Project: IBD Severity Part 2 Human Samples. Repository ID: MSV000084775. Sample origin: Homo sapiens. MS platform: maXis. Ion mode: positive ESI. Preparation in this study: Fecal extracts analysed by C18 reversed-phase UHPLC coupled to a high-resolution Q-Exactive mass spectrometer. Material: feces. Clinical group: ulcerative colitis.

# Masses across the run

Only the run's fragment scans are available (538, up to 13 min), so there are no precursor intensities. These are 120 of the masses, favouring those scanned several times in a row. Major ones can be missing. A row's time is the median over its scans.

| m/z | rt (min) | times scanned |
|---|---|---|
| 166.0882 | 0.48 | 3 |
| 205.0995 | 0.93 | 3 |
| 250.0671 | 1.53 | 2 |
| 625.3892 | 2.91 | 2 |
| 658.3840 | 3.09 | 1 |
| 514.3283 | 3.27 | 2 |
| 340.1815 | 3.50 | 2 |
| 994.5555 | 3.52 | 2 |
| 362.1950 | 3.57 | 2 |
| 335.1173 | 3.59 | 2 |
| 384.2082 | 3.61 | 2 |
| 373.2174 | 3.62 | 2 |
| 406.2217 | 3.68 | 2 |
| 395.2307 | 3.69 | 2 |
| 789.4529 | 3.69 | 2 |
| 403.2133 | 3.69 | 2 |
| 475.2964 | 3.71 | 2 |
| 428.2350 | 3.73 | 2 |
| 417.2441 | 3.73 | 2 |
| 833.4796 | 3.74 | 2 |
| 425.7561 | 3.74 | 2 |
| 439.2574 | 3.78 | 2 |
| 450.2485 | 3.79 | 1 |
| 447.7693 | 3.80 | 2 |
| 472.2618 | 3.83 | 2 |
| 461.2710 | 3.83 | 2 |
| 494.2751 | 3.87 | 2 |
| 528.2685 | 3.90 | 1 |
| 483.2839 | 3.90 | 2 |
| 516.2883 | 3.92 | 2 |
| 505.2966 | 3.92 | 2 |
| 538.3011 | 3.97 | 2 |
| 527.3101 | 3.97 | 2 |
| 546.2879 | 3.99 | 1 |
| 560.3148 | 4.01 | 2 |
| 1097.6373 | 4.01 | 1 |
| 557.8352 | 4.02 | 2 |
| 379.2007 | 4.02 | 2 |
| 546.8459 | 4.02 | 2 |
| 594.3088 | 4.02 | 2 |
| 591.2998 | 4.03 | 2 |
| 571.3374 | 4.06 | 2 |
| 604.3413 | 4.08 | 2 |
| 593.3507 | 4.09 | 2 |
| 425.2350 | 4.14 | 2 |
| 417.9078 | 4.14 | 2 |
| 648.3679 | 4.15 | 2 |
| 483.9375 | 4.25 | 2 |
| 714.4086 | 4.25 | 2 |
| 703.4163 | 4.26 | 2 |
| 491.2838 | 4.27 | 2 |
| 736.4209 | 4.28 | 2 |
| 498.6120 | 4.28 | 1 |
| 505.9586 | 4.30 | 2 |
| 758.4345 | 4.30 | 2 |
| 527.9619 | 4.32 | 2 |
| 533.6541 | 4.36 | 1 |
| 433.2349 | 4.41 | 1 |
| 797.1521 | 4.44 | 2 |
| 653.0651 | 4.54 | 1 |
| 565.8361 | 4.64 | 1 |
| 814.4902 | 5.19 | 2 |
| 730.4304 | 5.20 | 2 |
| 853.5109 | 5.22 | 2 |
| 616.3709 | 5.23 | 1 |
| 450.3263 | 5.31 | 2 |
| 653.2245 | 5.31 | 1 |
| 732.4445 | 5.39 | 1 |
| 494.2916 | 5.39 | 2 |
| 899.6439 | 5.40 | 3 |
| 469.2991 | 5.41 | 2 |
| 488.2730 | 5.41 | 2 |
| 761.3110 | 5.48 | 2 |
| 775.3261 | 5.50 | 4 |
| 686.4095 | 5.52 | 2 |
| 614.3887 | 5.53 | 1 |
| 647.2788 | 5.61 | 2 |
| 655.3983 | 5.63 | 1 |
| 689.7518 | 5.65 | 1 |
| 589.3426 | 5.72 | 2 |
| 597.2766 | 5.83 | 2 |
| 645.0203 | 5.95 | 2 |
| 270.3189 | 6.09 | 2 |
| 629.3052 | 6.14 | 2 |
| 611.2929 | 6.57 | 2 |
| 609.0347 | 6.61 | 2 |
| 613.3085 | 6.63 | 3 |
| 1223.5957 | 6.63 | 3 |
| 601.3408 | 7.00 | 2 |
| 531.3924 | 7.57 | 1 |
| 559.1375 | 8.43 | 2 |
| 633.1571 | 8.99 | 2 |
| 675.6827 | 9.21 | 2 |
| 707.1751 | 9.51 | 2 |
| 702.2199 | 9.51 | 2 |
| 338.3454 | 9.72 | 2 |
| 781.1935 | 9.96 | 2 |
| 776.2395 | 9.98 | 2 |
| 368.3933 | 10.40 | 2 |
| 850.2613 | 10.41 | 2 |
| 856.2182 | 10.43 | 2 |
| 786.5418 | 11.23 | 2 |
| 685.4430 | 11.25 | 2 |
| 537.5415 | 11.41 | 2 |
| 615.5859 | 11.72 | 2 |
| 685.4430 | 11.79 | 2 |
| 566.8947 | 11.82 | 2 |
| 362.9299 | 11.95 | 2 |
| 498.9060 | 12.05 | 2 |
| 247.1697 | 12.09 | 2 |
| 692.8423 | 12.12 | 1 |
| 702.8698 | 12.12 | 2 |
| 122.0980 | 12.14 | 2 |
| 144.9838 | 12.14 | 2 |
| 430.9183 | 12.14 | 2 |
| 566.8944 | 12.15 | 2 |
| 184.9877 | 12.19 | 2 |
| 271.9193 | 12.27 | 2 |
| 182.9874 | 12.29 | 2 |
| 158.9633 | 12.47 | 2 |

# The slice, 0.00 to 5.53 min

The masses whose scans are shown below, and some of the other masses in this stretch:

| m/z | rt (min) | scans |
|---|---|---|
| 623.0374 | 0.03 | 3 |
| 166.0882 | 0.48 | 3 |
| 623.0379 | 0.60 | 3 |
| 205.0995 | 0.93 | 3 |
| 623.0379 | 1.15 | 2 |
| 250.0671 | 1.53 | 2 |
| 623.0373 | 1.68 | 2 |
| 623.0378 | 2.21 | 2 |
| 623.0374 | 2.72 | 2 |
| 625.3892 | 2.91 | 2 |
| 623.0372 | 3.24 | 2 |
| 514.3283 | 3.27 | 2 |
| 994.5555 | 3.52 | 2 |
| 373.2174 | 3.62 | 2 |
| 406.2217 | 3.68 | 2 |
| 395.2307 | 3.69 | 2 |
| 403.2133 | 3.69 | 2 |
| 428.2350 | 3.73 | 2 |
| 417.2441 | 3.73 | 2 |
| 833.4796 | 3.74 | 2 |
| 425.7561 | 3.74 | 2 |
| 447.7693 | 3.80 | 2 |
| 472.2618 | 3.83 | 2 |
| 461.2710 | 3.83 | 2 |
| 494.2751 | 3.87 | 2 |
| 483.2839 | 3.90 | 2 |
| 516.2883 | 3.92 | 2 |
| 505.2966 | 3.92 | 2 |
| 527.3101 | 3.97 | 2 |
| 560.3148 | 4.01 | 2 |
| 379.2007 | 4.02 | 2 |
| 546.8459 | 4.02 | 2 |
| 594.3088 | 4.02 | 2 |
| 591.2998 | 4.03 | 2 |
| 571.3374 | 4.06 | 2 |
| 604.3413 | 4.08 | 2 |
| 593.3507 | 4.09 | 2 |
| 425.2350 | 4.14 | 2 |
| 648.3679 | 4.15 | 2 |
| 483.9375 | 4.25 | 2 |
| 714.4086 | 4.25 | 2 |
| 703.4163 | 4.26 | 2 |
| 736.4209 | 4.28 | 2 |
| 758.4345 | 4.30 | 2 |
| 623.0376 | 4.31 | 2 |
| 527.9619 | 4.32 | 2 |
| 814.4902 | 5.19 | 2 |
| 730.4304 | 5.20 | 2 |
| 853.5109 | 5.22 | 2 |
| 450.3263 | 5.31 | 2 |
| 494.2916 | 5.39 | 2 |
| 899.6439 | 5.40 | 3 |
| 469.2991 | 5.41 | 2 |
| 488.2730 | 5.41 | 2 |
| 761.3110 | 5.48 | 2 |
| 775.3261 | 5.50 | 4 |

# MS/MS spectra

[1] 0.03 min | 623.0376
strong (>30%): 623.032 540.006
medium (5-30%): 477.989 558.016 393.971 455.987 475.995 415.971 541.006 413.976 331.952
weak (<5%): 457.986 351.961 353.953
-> Reads as inorganic or metal-containing ion. A better scan would help confirm this. (p = 0.77)

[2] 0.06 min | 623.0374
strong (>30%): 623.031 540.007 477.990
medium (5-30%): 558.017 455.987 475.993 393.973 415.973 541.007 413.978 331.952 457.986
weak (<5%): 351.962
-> Reads as inorganic or metal-containing ion. A better scan would help confirm this. (p = 0.77)

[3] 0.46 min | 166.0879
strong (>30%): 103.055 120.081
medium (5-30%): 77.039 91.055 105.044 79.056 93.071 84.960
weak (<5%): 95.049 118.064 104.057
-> Tentatively Phenylalanine, NC(Cc1ccccc1)C(=O)O (C9H11NO2, [M+H]+). (p = 0.67).
Possible structures for C9H11NO2 [M+H]+ (probability):
Phenylalanine, NC(Cc1ccccc1)C(=O)O (0.67)
other (0.33)
Peak assignments:
77.039: C6H5+
91.055: C7H7+
93.071: C7H9+
95.049: C6H7O+
103.055: C8H7+
118.064: C8H8N+
120.081: C8H10N+

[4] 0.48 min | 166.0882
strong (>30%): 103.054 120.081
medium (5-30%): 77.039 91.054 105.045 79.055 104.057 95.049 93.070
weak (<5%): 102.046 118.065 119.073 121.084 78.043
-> Tentatively Phenylalanine, NC(Cc1ccccc1)C(=O)O (C9H11NO2, [M+H]+). (p = 0.68).
Possible structures for C9H11NO2 [M+H]+ (probability):
Phenylalanine, NC(Cc1ccccc1)C(=O)O (0.68)
other (0.32)
Peak assignments:
77.039: C6H5+
79.055: C6H7+
91.054: C7H7+
93.070: C7H9+
95.049: C6H7O+
103.054: C8H7+
118.065: C8H8N+
120.081: C8H10N+

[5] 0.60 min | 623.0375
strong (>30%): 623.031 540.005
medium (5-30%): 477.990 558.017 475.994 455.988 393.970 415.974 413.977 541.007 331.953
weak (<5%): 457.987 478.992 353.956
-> Reads as inorganic or metal-containing ion. A better scan would help confirm this. (p = 0.77)

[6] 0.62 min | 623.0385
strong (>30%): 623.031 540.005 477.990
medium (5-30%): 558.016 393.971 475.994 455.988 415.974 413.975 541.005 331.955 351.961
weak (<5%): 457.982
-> Reads as inorganic or metal-containing ion. A better scan would help confirm this. (p = 0.78)

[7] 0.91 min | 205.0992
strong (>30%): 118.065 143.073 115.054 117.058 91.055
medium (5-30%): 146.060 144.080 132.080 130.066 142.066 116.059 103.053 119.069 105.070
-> Likely formula C11H12N2O2 ([M+H]+, ion C11H13N2O2+). (p = 0.86). Likely class: Indoles and derivatives.
Possible structures for C11H12N2O2 [M+H]+ (probability):
Tryptophan, NC(Cc1c[nH]c2ccccc12)C(=O)O (0.16)
other (0.84)
Peak assignments:
91.055: C7H7+
103.053: C8H7+
105.070: C8H9+
115.054: C9H7+
118.065: C8H8N+
130.066: C9H8N+
132.080: C9H10N+
142.066: C10H8N+
146.060: C9H8NO+

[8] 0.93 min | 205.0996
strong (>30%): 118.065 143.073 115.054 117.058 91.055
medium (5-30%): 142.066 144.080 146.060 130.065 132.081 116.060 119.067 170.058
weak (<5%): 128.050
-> Likely formula C11H12N2O2 ([M+H]+, ion C11H13N2O2+). (p = 0.86). Likely class: Indoles and derivatives.
Possible structures for C11H12N2O2 [M+H]+ (probability):
Tryptophan, NC(Cc1c[nH]c2ccccc12)C(=O)O (0.16)
other (0.84)
Peak assignments:
91.055: C7H7+
115.054: C9H7+
118.065: C8H8N+
130.065: C9H8N+
132.081: C9H10N+
142.066: C10H8N+
146.060: C9H8NO+
170.058: C11H8NO+

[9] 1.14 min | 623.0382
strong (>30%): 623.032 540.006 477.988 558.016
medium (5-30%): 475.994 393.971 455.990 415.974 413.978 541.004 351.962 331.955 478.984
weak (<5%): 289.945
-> Reads as inorganic or metal-containing ion. A better scan would help confirm this. (p = 0.76)

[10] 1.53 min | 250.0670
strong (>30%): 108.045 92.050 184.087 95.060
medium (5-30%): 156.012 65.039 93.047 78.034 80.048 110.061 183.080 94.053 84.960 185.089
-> Tentatively Sulfapyridine, Nc1ccc(S(=O)(=O)Nc2ccccn2)cc1 (C11H11N3O2S, [M+H]+). A better scan would help confirm this. (p = 0.55).
Possible structures for C11H11N3O2S [M+H]+ (probability):
Sulfapyridine, Nc1ccc(S(=O)(=O)Nc2ccccn2)cc1 (0.55)
other (0.45)
Peak assignments:
65.039: C5H5+
78.034: C5H4N+
80.048: C5H6N+
92.050: C6H6N+
95.060: C5H7N2+
108.045: C6H6NO+
110.061: C6H8NO+
156.012: C6H6NO2S+
184.087: C11H10N3+

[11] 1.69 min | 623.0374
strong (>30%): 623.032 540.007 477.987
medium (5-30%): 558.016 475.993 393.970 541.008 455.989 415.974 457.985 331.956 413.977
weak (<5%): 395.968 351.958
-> Reads as inorganic or metal-containing ion. A better scan would help confirm this. (p = 0.77)

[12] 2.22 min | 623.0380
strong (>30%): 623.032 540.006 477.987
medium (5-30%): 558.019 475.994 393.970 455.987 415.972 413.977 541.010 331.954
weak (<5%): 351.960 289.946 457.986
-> Reads as inorganic or metal-containing ion. A better scan would help confirm this. (p = 0.78)

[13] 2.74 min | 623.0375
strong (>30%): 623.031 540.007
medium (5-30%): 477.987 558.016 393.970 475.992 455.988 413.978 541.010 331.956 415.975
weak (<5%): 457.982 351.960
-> Reads as inorganic or metal-containing ion. A better scan would help confirm this. (p = 0.78)

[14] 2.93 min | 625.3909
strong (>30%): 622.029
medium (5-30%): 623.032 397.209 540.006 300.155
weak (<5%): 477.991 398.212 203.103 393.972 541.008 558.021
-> Tentative composition C28H54N6NaO8+. Another ion of the same compound would help confirm this. Some main peaks are unassigned, so the spectrum may be mixed.

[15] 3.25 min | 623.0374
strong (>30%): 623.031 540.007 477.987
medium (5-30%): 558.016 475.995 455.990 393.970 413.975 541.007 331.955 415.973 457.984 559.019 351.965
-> Reads as inorganic or metal-containing ion. A better scan would help confirm this. (p = 0.77)

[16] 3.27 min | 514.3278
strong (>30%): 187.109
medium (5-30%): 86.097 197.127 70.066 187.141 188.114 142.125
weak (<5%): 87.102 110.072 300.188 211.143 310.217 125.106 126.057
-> Tentative composition C24H44N5O7+. (p = 0.67).
Peak assignments:
70.066: C4H8N+
86.097: C5H12N+
110.072: C5H8N3+
197.127: C10H17N2O2+
211.143: C11H19N2O2+

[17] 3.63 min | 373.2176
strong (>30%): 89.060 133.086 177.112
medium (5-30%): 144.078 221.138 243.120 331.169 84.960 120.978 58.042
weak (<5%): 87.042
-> Probably not a sample metabolite as such: magnesium adduct ion, MgC17H35NO4S+. (p = 0.54)

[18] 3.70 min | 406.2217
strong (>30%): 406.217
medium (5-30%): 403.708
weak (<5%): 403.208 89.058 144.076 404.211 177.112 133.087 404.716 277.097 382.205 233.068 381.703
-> Tentative composition C22H32NO6+. The call may need more than this one scan.

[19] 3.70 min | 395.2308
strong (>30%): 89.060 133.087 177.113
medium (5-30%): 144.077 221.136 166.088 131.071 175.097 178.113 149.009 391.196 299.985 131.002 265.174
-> Probably not a sample metabolite as such: magnesium adduct ion, MgC18H33N3O5+. (p = 0.52)

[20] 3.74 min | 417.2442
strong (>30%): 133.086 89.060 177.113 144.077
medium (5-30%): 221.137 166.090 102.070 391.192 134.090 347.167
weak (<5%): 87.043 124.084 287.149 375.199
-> Probably not a sample metabolite as such: magnesium adduct ion, MgC13H37N4O9+. (p = 0.59)

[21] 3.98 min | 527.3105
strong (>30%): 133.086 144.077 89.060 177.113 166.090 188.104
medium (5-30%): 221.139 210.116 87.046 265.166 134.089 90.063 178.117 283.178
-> Tentative composition C30H43N2O6+. Another ion of the same compound would help confirm this. (p = 0.64).
Peak assignments:
283.178: C18H23N2O+

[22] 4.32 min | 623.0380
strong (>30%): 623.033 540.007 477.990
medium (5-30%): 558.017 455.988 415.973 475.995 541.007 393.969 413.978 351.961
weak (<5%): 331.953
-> Reads as inorganic or metal-containing ion. A better scan would help confirm this. (p = 0.78)

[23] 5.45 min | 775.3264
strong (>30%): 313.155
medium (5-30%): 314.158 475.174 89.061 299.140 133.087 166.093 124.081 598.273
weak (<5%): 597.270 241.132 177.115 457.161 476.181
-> Likely formula C40H46N4O12 ([M+H]+, ion C40H47N4O12+). A better scan would help confirm this. (p = 0.74).
Peak assignments:
89.061: C4H9O2+
241.132: C15H17N2O+

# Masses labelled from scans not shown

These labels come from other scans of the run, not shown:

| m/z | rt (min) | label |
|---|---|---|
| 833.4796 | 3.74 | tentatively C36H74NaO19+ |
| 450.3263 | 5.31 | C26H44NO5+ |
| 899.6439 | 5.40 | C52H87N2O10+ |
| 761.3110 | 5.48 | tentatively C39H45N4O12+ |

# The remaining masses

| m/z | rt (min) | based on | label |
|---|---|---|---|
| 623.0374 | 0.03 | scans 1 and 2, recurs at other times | probably an inorganic or metal-containing ion (perhaps background, or a peak's tail) |
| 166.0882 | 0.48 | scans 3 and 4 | tentatively Phenylalanine, C9H11NO2 [M+H]+ |
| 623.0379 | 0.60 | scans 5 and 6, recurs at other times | probably an inorganic or metal-containing ion (perhaps background, or a peak's tail) |
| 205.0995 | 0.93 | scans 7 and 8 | probably C11H12N2O2 [M+H]+ |
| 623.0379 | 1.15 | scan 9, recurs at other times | probably an inorganic or metal-containing ion (perhaps background, or a peak's tail) |
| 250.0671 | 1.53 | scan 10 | tentatively Sulfapyridine, C11H11N3O2S [M+H]+, often an added standard |
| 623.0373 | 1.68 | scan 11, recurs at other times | probably an inorganic or metal-containing ion (perhaps background, or a peak's tail) |
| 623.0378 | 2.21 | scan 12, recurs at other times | probably an inorganic or metal-containing ion (perhaps background, or a peak's tail) |
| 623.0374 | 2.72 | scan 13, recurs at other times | probably an inorganic or metal-containing ion (perhaps background, or a peak's tail) |
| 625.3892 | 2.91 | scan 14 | tentatively C28H54N6NaO8+ (the spectrum may be mixed) |
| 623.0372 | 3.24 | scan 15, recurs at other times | probably an inorganic or metal-containing ion (perhaps background, or a peak's tail) |
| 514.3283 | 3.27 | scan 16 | tentatively C24H44N5O7+ |
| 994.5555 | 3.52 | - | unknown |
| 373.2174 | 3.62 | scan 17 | probably a magnesium adduct ion, in a PEG-type series, so probably a contaminant |
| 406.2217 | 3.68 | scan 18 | tentatively C22H32NO6+, in a PEG-type series, so probably a contaminant |
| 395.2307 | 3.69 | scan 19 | probably a magnesium adduct ion, in a PEG-type series, so probably a contaminant |
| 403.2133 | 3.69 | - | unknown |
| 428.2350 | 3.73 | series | likely a PEG-type polymer or detergent, in a series 44.026 Da apart in neutral mass |
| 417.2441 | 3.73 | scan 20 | probably a magnesium adduct ion, in a PEG-type series, so probably a contaminant |
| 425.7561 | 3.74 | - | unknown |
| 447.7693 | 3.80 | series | likely a PEG-type polymer or detergent, in a series 44.026 Da apart in neutral mass |
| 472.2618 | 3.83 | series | likely a PEG-type polymer or detergent, in a series 44.026 Da apart in neutral mass |
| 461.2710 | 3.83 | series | likely a PEG-type polymer or detergent, in a series 44.026 Da apart in neutral mass |
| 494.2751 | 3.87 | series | likely a PEG-type polymer or detergent, in a series 44.026 Da apart in neutral mass |
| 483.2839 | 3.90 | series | likely a PEG-type polymer or detergent, in a series 44.026 Da apart in neutral mass |
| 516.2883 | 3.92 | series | likely a PEG-type polymer or detergent, in a series 44.026 Da apart in neutral mass |
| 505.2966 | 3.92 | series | likely a PEG-type polymer or detergent, in a series 44.026 Da apart in neutral mass |
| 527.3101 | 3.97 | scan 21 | tentatively C30H43N2O6+ |
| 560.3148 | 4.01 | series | likely a PEG-type polymer or detergent, in a series 44.026 Da apart in neutral mass |
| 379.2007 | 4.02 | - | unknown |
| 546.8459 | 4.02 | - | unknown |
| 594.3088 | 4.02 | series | likely a PEG-type polymer or detergent, in a series 44.026 Da apart in neutral mass |
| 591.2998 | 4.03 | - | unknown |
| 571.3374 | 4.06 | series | likely a PEG-type polymer or detergent, in a series 44.026 Da apart in neutral mass |
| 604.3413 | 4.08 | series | likely a PEG-type polymer or detergent, in a series 44.026 Da apart in neutral mass |
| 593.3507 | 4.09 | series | likely a PEG-type polymer or detergent, in a series 44.026 Da apart in neutral mass |
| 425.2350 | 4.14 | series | likely a PEG-type polymer or detergent, in a series 44.026 Da apart in neutral mass |
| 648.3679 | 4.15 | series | likely a PEG-type polymer or detergent, in a series 44.026 Da apart in neutral mass |
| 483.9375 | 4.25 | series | likely a PEG-type polymer or detergent, in a series 44.026 Da apart in neutral mass |
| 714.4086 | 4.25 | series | likely a PEG-type polymer or detergent, in a series 44.026 Da apart in neutral mass |
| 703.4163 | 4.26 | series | likely a PEG-type polymer or detergent, in a series 44.026 Da apart in neutral mass |
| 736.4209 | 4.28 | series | likely a PEG-type polymer or detergent, in a series 44.026 Da apart in neutral mass |
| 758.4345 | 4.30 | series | likely a PEG-type polymer or detergent, in a series 44.026 Da apart in neutral mass |
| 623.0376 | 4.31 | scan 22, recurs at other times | probably an inorganic or metal-containing ion (perhaps background, or a peak's tail) |
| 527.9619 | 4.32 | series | likely a PEG-type polymer or detergent, in a series 44.026 Da apart in neutral mass |
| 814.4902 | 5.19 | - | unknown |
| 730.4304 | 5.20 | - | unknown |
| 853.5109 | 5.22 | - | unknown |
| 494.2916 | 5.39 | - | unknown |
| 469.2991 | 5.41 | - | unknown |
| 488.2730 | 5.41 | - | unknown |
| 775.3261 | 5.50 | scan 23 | probably C40H46N4O12 [M+H]+ |